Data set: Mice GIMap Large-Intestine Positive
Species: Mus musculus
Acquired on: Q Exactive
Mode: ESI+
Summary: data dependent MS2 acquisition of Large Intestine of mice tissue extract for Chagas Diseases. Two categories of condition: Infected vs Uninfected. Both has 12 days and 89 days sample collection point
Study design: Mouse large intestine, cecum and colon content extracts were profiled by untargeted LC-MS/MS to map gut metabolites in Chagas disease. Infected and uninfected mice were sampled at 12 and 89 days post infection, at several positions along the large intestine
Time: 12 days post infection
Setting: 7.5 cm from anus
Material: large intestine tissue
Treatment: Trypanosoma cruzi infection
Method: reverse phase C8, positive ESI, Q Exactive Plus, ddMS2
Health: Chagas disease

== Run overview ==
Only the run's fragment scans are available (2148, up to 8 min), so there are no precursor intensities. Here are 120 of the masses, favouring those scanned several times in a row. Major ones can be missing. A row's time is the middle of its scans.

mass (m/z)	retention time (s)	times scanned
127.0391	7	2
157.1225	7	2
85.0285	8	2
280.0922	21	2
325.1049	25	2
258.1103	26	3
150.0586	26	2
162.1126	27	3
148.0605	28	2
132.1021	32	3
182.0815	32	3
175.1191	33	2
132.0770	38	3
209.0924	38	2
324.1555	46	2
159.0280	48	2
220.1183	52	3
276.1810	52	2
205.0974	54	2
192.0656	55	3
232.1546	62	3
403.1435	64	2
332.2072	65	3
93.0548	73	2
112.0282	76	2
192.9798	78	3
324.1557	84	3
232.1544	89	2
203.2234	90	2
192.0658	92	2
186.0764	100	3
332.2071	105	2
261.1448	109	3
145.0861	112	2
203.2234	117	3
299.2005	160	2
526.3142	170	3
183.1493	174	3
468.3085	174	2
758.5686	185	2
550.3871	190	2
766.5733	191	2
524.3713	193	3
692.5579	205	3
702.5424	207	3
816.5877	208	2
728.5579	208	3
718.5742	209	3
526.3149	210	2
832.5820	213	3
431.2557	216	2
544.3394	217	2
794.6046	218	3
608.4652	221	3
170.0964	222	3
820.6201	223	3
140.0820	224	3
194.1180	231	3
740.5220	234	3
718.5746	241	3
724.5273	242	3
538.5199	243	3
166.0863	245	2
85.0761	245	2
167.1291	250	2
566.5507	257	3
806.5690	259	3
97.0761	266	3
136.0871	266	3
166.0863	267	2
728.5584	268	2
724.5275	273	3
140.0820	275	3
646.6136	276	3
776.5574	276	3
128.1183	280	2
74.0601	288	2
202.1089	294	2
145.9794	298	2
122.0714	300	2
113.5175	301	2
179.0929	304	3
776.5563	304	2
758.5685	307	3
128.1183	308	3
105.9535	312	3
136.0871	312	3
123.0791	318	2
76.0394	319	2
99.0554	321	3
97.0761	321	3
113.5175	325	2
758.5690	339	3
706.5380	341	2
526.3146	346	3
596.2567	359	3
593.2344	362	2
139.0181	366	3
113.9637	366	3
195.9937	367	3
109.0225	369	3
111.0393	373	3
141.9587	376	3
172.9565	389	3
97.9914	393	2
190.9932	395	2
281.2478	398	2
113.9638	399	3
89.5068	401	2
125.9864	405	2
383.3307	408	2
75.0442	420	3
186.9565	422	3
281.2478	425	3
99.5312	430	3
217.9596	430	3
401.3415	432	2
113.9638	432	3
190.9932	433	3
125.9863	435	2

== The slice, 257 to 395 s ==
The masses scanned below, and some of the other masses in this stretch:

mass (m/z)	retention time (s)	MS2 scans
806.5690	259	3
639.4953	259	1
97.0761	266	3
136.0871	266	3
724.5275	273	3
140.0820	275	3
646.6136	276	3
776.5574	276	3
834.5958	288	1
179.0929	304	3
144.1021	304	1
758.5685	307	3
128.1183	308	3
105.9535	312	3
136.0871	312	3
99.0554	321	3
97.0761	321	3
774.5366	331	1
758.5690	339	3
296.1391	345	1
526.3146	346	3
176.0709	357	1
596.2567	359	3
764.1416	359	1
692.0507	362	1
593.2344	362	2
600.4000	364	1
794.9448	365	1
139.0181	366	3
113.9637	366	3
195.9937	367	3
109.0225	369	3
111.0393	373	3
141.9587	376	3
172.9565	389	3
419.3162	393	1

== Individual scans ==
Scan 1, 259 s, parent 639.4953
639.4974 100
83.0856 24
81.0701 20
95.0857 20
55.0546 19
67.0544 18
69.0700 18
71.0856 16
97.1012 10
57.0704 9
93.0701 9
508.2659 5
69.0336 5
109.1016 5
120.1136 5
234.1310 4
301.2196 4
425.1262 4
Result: Tentative composition C39H68NaO5+. Another ion of the same compound would help confirm this.
Peak assignments:
  639.4974: precursor
  109.1016: C8H13+
  97.1012: C7H13+
  95.0857: C7H11+
  93.0701: C7H9+
  83.0856: C6H11+
  81.0701: C6H9+
  71.0856: C5H11+
  69.0700: C5H9+
  69.0336: C4H5O+
  67.0544: C5H7+
  57.0704: C4H9+
  55.0546: C4H7+

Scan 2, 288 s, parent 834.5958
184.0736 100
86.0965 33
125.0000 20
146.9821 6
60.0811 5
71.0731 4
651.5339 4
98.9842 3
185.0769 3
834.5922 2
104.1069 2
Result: Low-mass fragments fit 86.0965 C5H12N+, 60.0811 C3H10N+. No formula scored well. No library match.

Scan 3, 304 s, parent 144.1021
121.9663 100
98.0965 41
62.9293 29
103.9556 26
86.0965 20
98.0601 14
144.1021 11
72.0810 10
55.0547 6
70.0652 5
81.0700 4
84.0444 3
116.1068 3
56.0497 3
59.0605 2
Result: Ion formula C7H14NO2+; adduct and structure open. Much of the strong signal is not assigned to this ion.

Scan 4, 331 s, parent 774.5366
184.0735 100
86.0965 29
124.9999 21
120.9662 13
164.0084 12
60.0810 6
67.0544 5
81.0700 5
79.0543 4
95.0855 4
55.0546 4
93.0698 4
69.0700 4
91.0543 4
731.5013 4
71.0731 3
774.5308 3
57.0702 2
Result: Low-mass fragments fit 86.0965 C5H12N+, 67.0544 C5H7+, 60.0810 C3H10N+. No formula scored well. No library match.

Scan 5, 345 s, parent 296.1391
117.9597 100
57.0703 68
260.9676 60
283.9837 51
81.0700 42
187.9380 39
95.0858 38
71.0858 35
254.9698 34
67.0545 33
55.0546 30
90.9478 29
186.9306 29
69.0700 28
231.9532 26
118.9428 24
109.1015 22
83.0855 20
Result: Low-mass fragments fit 109.1015 C8H13+, 95.0858 C7H11+, 83.0855 C6H11+, 81.0700 C6H9+, 71.0858 C5H11+, 69.0700 C5H9+, 67.0545 C5H7+, 57.0703 C4H9+, 55.0546 C4H7+. No formula scored well. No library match.

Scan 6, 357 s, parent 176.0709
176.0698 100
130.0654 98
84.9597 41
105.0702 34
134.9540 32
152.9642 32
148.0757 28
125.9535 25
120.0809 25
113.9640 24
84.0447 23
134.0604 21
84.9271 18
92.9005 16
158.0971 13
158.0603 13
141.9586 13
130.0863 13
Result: Ion formula C10H10NO2+; adduct and structure open.

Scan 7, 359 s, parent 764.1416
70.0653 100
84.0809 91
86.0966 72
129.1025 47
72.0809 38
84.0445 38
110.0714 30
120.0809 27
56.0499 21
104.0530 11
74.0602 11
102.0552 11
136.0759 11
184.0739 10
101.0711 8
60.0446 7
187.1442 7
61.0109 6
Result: Low-mass fragments fit 136.0759 C8H10NO+, 129.1025 C6H13N2O+, 120.0809 C8H10N+, 110.0714 C5H8N3+, 102.0552 C4H8NO2+, 101.0711 C4H9N2O+, 86.0966 C5H12N+, 84.0809 C5H10N+, 84.0445 C4H6NO+, 74.0602 C3H8NO+, 72.0809 C4H10N+, 70.0653 C4H8N+, 60.0446 C2H6NO+, 56.0499 C3H6N+. Possible markers: 120.0809 (phenylalanine immonium), 110.0714 (histidine immonium), 84.0809 (lysine or pipecolate immonium). No formula scored well. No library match.

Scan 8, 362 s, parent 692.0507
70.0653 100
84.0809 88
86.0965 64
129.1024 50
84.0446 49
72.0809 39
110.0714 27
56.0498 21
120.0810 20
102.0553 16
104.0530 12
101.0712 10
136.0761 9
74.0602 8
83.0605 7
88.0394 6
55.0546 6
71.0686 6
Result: Low-mass fragments fit 136.0761 C8H10NO+, 129.1024 C6H13N2O+, 120.0810 C8H10N+, 110.0714 C5H8N3+, 102.0553 C4H8NO2+, 101.0712 C4H9N2O+, 88.0394 C3H6NO2+, 86.0965 C5H12N+, 84.0809 C5H10N+, 84.0446 C4H6NO+, 83.0605 C4H7N2+, 74.0602 C3H8NO+, 72.0809 C4H10N+, 70.0653 C4H8N+, 56.0498 C3H6N+, 55.0546 C4H7+. Possible markers: 120.0810 (phenylalanine immonium), 110.0714 (histidine immonium), 86.0965 (leucine or isoleucine immonium). No formula scored well. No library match.

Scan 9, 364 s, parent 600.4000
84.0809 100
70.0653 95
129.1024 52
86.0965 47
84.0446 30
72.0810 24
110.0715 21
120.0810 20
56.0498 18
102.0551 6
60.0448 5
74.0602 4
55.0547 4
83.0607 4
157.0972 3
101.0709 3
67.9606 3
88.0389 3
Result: Low-mass fragments fit 129.1024 C6H13N2O+, 120.0810 C8H10N+, 110.0715 C5H8N3+, 102.0551 C4H8NO2+, 86.0965 C5H12N+, 84.0809 C5H10N+, 84.0446 C4H6NO+, 72.0810 C4H10N+, 70.0653 C4H8N+, 60.0448 C2H6NO+, 56.0498 C3H6N+. Possible markers: 120.0810 (phenylalanine immonium), 110.0715 (histidine immonium), 86.0965 (leucine or isoleucine immonium). Candidate ion formulas, none certain: C34H54N3O6+, score 0.13. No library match.

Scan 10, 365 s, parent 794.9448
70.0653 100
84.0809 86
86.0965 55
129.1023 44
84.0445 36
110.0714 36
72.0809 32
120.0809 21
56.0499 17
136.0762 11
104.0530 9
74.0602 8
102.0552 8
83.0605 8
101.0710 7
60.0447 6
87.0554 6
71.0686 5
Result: Low-mass fragments fit 136.0762 C8H10NO+, 129.1023 C6H13N2O+, 120.0809 C8H10N+, 110.0714 C5H8N3+, 102.0552 C4H8NO2+, 101.0710 C4H9N2O+, 87.0554 C3H7N2O+, 86.0965 C5H12N+, 84.0809 C5H10N+, 84.0445 C4H6NO+, 83.0605 C4H7N2+, 74.0602 C3H8NO+, 72.0809 C4H10N+, 70.0653 C4H8N+, 60.0447 C2H6NO+, 56.0499 C3H6N+. Possible markers: 120.0809 (phenylalanine immonium), 110.0714 (histidine immonium), 84.0809 (lysine or pipecolate immonium). No formula scored well. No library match.

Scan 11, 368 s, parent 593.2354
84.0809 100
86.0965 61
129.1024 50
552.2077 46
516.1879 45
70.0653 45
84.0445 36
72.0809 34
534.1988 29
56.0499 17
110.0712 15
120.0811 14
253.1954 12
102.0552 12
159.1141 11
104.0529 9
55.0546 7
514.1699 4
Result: Low-mass fragments fit 129.1024 C6H13N2O+, 120.0811 C8H10N+, 110.0712 C5H8N3+, 102.0552 C4H8NO2+, 86.0965 C5H12N+, 84.0809 C5H10N+, 84.0445 C4H6NO+, 72.0809 C4H10N+, 70.0653 C4H8N+, 56.0499 C3H6N+, 55.0546 C4H7+. Possible markers: 110.0712 (histidine immonium), 86.0965 (leucine or isoleucine immonium), 84.0809 (lysine or pipecolate immonium). Candidate ion formulas, none certain: C29H33N6O8+, score 0.11. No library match.

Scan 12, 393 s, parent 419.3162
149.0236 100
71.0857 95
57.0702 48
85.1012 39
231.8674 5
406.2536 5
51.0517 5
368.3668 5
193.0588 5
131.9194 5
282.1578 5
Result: C26H43O4+; most likely C26H42O4 as [M+H]+. No structure assigned. Likely class: Benzene and substituted derivatives.
Peak assignments:
  149.0236: C8H5O3+
  85.1012: C6H13+
  71.0857: C5H11+
  57.0702: C4H9+

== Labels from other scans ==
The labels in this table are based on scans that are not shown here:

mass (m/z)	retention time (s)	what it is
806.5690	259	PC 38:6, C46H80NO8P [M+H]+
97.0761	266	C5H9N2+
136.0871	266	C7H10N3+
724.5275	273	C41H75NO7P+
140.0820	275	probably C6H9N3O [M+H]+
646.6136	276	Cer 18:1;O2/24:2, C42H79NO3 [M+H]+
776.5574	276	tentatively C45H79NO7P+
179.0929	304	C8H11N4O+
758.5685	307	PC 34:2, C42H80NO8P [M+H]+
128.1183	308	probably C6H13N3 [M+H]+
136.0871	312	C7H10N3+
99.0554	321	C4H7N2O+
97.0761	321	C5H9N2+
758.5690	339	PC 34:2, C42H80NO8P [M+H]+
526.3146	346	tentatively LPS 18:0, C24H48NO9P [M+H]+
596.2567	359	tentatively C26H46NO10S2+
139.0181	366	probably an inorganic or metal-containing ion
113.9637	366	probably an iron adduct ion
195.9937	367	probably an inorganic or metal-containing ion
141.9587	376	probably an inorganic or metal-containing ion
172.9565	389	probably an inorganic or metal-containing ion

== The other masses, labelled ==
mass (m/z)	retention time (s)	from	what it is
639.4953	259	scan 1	tentatively C39H68NaO5+
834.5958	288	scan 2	unknown
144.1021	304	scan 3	probably C7H14NO2+ (the spectrum may be mixed)
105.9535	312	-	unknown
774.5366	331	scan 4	unknown
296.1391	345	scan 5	unknown
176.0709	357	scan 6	probably C10H10NO2+
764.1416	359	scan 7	unknown
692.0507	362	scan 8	unknown
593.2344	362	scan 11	unknown
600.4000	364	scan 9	unknown
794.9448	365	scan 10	unknown
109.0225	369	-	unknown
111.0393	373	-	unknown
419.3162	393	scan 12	probably C26H42O4 [M+H]+